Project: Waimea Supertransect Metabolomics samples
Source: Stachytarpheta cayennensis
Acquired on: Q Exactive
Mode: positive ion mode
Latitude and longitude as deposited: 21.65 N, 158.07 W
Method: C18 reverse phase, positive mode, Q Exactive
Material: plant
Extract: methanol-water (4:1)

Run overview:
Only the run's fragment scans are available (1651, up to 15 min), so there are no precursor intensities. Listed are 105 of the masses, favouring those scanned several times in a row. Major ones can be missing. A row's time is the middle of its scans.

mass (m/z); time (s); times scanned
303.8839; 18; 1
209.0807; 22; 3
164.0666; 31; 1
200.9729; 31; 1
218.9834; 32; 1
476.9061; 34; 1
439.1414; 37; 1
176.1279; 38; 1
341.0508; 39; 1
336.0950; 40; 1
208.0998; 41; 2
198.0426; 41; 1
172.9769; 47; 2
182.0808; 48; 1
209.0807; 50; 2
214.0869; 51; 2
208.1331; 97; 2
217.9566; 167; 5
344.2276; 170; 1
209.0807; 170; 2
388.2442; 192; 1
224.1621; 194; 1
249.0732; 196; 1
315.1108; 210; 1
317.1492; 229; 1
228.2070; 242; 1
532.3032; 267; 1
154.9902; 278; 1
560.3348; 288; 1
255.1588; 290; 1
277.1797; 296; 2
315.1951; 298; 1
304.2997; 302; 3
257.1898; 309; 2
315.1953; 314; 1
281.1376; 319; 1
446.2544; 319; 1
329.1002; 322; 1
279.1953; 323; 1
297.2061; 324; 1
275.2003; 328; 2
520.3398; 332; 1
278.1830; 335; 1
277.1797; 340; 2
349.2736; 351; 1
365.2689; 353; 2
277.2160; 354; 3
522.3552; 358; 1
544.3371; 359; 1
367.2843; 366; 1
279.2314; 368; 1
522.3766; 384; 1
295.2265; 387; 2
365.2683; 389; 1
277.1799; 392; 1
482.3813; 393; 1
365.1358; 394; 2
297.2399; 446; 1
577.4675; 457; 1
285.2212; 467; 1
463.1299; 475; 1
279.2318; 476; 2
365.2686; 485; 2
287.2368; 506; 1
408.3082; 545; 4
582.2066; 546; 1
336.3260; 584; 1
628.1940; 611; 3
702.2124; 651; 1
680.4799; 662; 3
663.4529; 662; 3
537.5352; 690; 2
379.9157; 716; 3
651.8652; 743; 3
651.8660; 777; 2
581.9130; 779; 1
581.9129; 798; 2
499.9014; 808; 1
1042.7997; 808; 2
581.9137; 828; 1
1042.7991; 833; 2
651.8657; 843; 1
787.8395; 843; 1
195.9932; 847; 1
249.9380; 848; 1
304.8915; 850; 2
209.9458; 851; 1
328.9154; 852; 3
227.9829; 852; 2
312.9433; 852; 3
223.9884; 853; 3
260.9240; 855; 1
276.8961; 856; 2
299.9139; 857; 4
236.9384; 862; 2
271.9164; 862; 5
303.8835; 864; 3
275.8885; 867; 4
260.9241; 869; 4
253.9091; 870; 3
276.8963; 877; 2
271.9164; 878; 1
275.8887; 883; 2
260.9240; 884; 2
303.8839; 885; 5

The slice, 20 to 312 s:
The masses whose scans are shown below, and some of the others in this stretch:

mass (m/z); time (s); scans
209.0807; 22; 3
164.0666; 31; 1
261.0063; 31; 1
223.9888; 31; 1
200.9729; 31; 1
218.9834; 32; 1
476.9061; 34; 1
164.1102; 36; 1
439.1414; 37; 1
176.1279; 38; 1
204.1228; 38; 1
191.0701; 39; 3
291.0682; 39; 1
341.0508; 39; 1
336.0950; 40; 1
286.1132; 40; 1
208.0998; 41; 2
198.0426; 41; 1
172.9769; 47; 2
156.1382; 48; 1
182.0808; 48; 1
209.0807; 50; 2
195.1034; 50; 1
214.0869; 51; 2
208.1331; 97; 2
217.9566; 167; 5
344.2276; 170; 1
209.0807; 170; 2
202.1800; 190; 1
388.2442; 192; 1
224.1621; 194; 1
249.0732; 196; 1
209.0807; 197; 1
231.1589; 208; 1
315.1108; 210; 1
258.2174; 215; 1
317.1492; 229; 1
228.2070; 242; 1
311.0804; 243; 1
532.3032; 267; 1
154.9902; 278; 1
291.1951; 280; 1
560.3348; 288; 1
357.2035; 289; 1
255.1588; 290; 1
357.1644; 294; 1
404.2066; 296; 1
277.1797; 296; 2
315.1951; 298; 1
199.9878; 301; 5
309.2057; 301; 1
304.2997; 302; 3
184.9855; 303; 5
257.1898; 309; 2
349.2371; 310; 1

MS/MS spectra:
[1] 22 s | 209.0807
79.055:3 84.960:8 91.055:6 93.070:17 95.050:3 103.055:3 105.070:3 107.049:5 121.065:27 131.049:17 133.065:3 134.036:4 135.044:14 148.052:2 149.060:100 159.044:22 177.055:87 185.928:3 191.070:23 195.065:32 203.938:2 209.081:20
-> Composition C11H13O4+; not identified further. Estimated probability 1.00.
Assigned peaks:
209.081 = C11H13O4+ (precursor)
195.065 = C10H11O4+ (CH2 lost)
191.070 = C11H11O3+ (H2O lost)
177.055 = C10H9O3+ (CH4O lost)
159.044 = C10H7O2+
149.060 = C9H9O2+ (C2H4O2 lost)
135.044 = C8H7O2+ (C3H6O2 lost)
131.049 = C9H7O+ (C2H6O3 lost)
121.065 = C8H9O+ (C3H4O3 lost)
107.049 = C7H7O+
93.070 = C7H9+
91.055 = C7H7+

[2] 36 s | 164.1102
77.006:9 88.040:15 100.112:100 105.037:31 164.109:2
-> C7H18NOS+; most likely C7H17NOS as [M+H]+. No structure assigned. Estimated probability 0.99.
Structure candidates for C7H17NOS [M+H]+, most likely first:
3-methylsulfinyl-N-propylpropan-1-amine, CCCNCCCS(C)=O (22%)
3-methylsulfinyl-N-propan-2-ylpropan-1-amine, CC(C)NCCCS(C)=O (7%)
other (71%)
Assigned peaks:
164.109 = C7H18NOS+ (precursor)
105.037 = C4H9OS+ (C3H9N lost)
100.112 = C6H14N+ (CH4OS lost)
77.006 = C2H5OS+ (C5H13N lost)

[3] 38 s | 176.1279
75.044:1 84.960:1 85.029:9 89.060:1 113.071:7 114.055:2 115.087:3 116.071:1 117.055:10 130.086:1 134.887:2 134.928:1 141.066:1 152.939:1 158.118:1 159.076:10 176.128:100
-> Composition C8H18NO3+; not identified further. Estimated probability 0.99.
Assigned peaks:
176.128 = C8H18NO3+ (precursor)
158.118 = C8H16NO2+ (H2O lost)
130.086 = C6H12NO2+ (C2H6O lost)
117.055 = C5H9O3+ (C3H9N lost)
116.071 = C5H10NO2+ (C3H8O lost)
114.055 = C5H8NO2+
89.060 = C4H9O2+ (C4H9NO lost)
85.029 = C4H5O2+
75.044 = C3H7O2+

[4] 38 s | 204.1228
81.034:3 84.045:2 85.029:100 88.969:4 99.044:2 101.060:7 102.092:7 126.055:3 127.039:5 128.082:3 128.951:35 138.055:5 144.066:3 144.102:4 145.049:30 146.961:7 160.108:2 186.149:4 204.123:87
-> [M]+ of C9H18NO4: Acetylcarnitine, CC(=O)OC(CC(=O)O)C[N+](C)(C)C. Estimated probability 0.92.
Structure candidates for C9H18NO4 [M]+, most likely first:
Acetylcarnitine, CC(=O)OC(CC(=O)O)C[N+](C)(C)C (92%)
other (8%)
Assigned peaks:
204.123 = C9H18NO4+ (precursor)
145.049 = C6H9O4+ (C3H9N lost)
144.102 = C7H14NO2+ (C2H4O2 lost)
138.055 = C7H8NO2+
127.039 = C6H7O3+
102.092 = C5H12NO+
101.060 = C5H9O2+
85.029 = C4H5O2+ acylcarnitine marker

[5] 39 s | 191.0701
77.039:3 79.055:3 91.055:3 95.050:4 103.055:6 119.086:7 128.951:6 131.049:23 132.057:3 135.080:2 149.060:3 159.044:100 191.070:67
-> Composition C11H11O3+; not identified further. Estimated probability 1.00.
Assigned peaks:
191.070 = C11H11O3+ (precursor)
159.044 = C10H7O2+ (CH4O lost)
131.049 = C9H7O+ (C2H4O2 lost)
119.086 = C9H11+ (C2O3 lost)
103.055 = C8H7+ (C3H4O3 lost)

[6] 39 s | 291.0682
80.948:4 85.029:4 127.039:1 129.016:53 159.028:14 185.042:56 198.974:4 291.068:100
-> C9H16NaO9+; most likely C9H16O9 as [M+Na]+. No structure assigned. Estimated probability 0.99.
Structure candidates for C9H16O9 [M+Na]+, most likely first:
2-(beta-mannosyl)-glyceric acid, O=C(O)C(CO)OC1OC(CO)C(O)C(O)C1O (16%)
beta-mannosylglycerate, O=C(OC1OC(CO)C(O)C(O)C1O)C(O)CO (4%)
other (80%)
Assigned peaks:
291.068 = C9H16NaO9+ (precursor)
185.042 = C6H10NaO5+
159.028 = C4H8NaO5+
129.016 = C3H6NaO4+
85.029 = C4H5O2+

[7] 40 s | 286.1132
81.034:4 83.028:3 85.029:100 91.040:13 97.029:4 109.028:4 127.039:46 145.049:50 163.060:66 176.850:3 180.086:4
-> Appears at about the same time as scan 6, and the two masses fit one molecule, C9H16O9, as [M+Na]+ there and [M+NH4]+ here. The ion is then C9H20NO9+.
Assigned peaks:
163.060 = C6H11O5+
145.049 = C6H9O4+
127.039 = C6H7O3+
91.040 = C3H7O3+
85.029 = C4H5O2+
81.034 = C5H5O+

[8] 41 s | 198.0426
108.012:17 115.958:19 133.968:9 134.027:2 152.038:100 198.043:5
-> C5H12NO5S+; most likely C5H11NO5S as [M+H]+. No structure assigned. Estimated probability 0.98.
Structure candidates for C5H11NO5S [M+H]+, most likely first:
Tauropine, CC(NCCS(=O)(=O)O)C(=O)O (20%)
other (80%)
Assigned peaks:
198.043 = C5H12NO5S+ (precursor)
152.038 = C4H10NO3S+ (CH2O2 lost)
108.012 = C2H6NO2S+ (C3H6O3 lost)

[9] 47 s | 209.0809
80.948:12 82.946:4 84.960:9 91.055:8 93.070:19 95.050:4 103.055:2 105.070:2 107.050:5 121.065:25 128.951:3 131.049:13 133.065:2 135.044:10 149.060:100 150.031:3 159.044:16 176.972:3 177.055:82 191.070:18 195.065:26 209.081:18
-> Composition C11H13O4+; not identified further. Estimated probability 1.00.
Assigned peaks:
209.081 = C11H13O4+ (precursor)
195.065 = C10H11O4+ (CH2 lost)
191.070 = C11H11O3+ (H2O lost)
177.055 = C10H9O3+ (CH4O lost)
159.044 = C10H7O2+
149.060 = C9H9O2+ (C2H4O2 lost)
135.044 = C8H7O2+ (C3H6O2 lost)
131.049 = C9H7O+ (C2H6O3 lost)
121.065 = C8H9O+ (C3H4O3 lost)
107.050 = C7H7O+
93.070 = C7H9+
91.055 = C7H7+

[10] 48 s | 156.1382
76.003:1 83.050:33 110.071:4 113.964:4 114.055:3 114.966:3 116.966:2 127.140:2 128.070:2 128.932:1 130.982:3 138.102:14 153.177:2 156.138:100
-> Composition C9H18NO+; not identified further. Estimated probability 0.92.
Assigned peaks:
156.138 = C9H18NO+ (precursor)
83.050 = C5H7O+ (C4H11N lost)

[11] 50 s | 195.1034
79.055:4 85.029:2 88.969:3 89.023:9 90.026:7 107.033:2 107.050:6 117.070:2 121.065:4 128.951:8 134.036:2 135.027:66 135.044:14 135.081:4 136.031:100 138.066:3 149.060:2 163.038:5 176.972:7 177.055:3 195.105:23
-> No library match. No formula scored well. Mass differences fit C3H9N to 136.031.

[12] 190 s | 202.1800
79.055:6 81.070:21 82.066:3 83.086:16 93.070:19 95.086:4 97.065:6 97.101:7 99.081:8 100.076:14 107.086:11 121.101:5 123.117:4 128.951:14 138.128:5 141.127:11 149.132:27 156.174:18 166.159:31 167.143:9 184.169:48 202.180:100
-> C11H24NO2+; most likely C11H23NO2 as [M+H]+. No structure assigned. Estimated probability 0.85.
Assigned peaks:
202.180 = C11H24NO2+ (precursor)
184.169 = C11H22NO+ (H2O lost)
167.143 = C11H19O+ (H2O + NH3 lost)
166.159 = C11H20N+ (2 H2O lost)
156.174 = C10H22N+ (CH2O2 lost)
149.132 = C11H17+ (2 H2O + NH3 lost)
141.127 = C9H17O+ (C2H7NO lost)
138.128 = C9H16N+
123.117 = C9H15+
121.101 = C9H13+
107.086 = C8H11+
100.076 = C5H10NO+
99.081 = C6H11O+
97.101 = C7H13+
97.065 = C6H9O+
95.086 = C7H11+
93.070 = C7H9+
83.086 = C6H11+
82.066 = C5H8N+
81.070 = C6H9+
79.055 = C6H7+

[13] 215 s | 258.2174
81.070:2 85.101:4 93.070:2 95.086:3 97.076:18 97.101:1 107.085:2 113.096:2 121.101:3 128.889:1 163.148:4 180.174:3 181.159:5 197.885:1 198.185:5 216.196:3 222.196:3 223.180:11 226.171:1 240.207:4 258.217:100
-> Tentative composition C13H28N3O2+. Estimated probability 0.68.
Structure candidates for C13H27N3O2 [M+H]+, most likely first:
12-(diaminomethylideneamino)dodecanoic acid, NC(N)=NCCCCCCCCCCCC(=O)O (29%)
CCC1CCC(O)(CNC(CC)C(N)=NO)CC1 (4%)
other (67%)
Assigned peaks:
258.217 = C13H28N3O2+ (precursor)
240.207 = C13H26N3O+ (H2O lost)
223.180 = C13H23N2O+ (H2O + NH3 lost)
222.196 = C13H24N3+ (2 H2O lost)
216.196 = C12H26NO2+ (CH2N2 lost)
198.185 = C12H24NO+ (CH4N2O lost)
181.159 = C12H21O+ (CH7N3O lost)
180.174 = C12H22N+ (CH6N2O2 lost)
163.148 = C12H19+
121.101 = C9H13+
113.096 = C7H13O+
107.085 = C8H11+
97.101 = C7H13+
97.076 = C5H9N2+
95.086 = C7H11+
93.070 = C7H9+
85.101 = C6H13+
81.070 = C6H9+

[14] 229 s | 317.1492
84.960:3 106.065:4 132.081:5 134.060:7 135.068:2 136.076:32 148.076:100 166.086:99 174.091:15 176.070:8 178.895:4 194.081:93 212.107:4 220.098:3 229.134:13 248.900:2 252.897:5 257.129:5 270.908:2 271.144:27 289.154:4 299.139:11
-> C17H21N2O4+; most likely C17H20N2O4 as [M+H]+. No structure assigned. Estimated probability 0.85.
Structure candidates for C17H20N2O4 [M+H]+, most likely first:
Cc1c(C=O)[nH]c(Cc2[nH]c(C=O)c(C)c2CCC(=O)O)c1C (in silico) (13%)
Cc1c(C=O)[nH]c(Cc2[nH]c(C=O)c(CCC(=O)O)c2C)c1C (in silico) (3%)
other (84%)
Assigned peaks:
299.139 = C17H19N2O3+ (H2O lost)
271.144 = C16H19N2O2+ (CH2O2 lost)
257.129 = C15H17N2O2+ (C2H4O2 lost)
229.134 = C14H17N2O+ (C3H4O3 lost)
194.081 = C10H12NO3+
176.070 = C10H10NO2+
174.091 = C11H12NO+
166.086 = C9H12NO2+
148.076 = C9H10NO+
136.076 = C8H10NO+
134.060 = C8H8NO+
132.081 = C9H10N+
106.065 = C7H8N+

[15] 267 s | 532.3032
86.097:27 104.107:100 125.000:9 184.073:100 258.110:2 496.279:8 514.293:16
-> Likely the lipid PC 18:3 (C26H46NO8P, [M+H]+). Estimated probability 0.74.
Assigned peaks:
514.293 = C26H45NO7P+ (H2O lost)
184.073 = C5H15NO4P+
125.000 = C2H6O4P+
104.107 = C5H14NO+
86.097 = C5H12N+

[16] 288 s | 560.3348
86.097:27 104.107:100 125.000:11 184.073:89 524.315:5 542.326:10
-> C28H51NO8P+; most likely C28H50NO8P as [M+H]+. No structure assigned. Estimated probability 0.98.
Assigned peaks:
542.326 = C28H49NO7P+ (H2O lost)
524.315 = C28H47NO6P+ (2 H2O lost)
184.073 = C5H15NO4P+
125.000 = C2H6O4P+
104.107 = C5H14NO+
86.097 = C5H12N+

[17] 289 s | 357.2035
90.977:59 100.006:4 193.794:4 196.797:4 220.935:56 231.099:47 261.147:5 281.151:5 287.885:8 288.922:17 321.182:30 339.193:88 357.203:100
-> Tentative composition C20H30NaO4+. Estimated probability 0.58.
Assigned peaks:
357.203 = C20H30NaO4+ (precursor)
339.193 = C20H28NaO3+ (H2O lost)
281.151 = C17H22NaO2+ (C3H8O2 lost)
261.147 = C14H22NaO3+ (C6H8O lost)
231.099 = C12H16NaO3+

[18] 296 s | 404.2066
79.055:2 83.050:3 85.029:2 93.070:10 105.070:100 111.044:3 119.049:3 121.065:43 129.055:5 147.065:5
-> Composition C22H30NO6+; not identified further. Estimated probability 1.00.
Assigned peaks:
147.065 = C6H11O4+
129.055 = C6H9O3+
121.065 = C8H9O+
105.070 = C8H9+
93.070 = C7H9+

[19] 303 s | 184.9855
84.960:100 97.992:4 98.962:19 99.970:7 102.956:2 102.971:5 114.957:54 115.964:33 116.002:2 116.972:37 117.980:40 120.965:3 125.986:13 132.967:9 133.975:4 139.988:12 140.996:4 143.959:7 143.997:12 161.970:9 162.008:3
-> Reads as inorganic or metal-containing ion. Estimated probability 0.80.

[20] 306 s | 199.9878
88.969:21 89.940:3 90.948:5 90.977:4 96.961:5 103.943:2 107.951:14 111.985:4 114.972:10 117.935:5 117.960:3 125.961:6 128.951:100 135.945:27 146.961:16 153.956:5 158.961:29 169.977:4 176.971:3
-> Reads as inorganic or metal-containing ion. Estimated probability 0.80.

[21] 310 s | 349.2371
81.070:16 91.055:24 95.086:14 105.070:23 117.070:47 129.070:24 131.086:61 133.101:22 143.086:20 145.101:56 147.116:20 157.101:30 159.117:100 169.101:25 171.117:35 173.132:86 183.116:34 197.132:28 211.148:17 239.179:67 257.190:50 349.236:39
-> Composition C21H33O4+; not identified further. Estimated probability 1.00.
Assigned peaks:
349.236 = C21H33O4+ (precursor)
257.190 = C18H25O+ (C3H8O3 lost)
239.179 = C18H23+
183.116 = C14H15+
173.132 = C13H17+
171.117 = C13H15+
169.101 = C13H13+
159.117 = C12H15+
157.101 = C12H13+
147.116 = C11H15+
145.101 = C11H13+
143.086 = C11H11+
133.101 = C10H13+
131.086 = C10H11+
129.070 = C10H9+
117.070 = C9H9+
105.070 = C8H9+
95.086 = C7H11+
91.055 = C7H7+
81.070 = C6H9+

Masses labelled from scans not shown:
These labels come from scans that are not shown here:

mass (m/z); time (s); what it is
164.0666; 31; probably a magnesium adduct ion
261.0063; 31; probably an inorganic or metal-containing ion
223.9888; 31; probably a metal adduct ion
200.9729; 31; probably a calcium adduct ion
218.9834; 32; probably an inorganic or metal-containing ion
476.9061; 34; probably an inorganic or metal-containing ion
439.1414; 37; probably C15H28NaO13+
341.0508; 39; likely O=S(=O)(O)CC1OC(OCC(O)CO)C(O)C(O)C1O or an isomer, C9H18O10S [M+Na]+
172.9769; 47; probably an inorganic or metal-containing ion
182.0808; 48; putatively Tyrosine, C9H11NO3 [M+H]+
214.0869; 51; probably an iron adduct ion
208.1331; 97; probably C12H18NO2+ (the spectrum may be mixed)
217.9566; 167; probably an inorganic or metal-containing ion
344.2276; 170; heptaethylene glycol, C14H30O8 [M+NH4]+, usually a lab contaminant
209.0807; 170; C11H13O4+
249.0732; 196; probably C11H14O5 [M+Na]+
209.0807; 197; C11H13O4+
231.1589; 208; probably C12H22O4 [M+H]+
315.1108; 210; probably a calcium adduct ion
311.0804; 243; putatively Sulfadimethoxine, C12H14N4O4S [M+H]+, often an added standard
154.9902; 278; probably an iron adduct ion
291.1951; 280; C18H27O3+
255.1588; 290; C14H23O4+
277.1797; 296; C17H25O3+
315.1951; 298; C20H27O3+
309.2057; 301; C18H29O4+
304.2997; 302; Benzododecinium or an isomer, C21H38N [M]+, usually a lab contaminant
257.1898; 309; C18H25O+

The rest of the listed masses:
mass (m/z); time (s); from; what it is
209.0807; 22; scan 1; C11H13O4+
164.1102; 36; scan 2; probably C7H17NOS [M+H]+
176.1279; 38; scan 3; C8H18NO3+
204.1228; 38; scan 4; Acetylcarnitine, C9H18NO4 [M]+
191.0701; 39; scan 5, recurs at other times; C11H11O3+ (perhaps background, or a peak's tail)
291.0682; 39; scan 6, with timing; probably [M+Na]+ of the molecule that gives 286.1132 (C9H16O9)
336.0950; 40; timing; probably [M+NH4]+ of the molecule that gives 341.0508 (likely O=S(=O)(O)CC1OC(OCC(O)CO)C(O)C(O)C1O or an isomer)
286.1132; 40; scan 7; probably C9H16O9 [M+NH4]+
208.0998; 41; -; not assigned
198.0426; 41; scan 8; probably C5H11NO5S [M+H]+
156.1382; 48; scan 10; C9H18NO+
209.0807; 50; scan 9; C11H13O4+
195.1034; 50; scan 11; not assigned
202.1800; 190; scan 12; probably C11H23NO2 [M+H]+
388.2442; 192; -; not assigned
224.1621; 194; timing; probably [M+Na]+ of the molecule that gives 202.1800 (C11H23NO2)
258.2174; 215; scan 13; tentatively C13H28N3O2+
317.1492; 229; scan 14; probably C17H20N2O4 [M+H]+
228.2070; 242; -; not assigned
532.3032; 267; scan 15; likely PC 18:3, C26H46NO8P [M+H]+
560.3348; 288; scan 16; probably C28H50NO8P [M+H]+
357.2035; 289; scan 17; tentatively C20H30NaO4+
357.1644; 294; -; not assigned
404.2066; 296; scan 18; C22H30NO6+
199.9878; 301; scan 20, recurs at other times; probably an inorganic or metal-containing ion (perhaps background, or a peak's tail)
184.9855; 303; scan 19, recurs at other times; probably an inorganic or metal-containing ion (perhaps background, or a peak's tail)
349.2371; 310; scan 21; C21H33O4+

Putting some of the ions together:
- At 39 s, 2 masses probably come from one molecule, likely O=S(=O)(O)CC1OC(OCC(O)CO)C(O)C(O)C1O or an isomer (C9H18O10S): 341.0508 [M+Na]+ and 336.0950 [M+NH4]+.
- At 40 s, 2 masses probably come from one molecule, C9H16O9: 286.1132 [M+NH4]+ and 291.0682 [M+Na]+.
- At 190 s, 2 masses probably come from one molecule, C11H23NO2: 202.1800 [M+H]+ and 224.1621 [M+Na]+.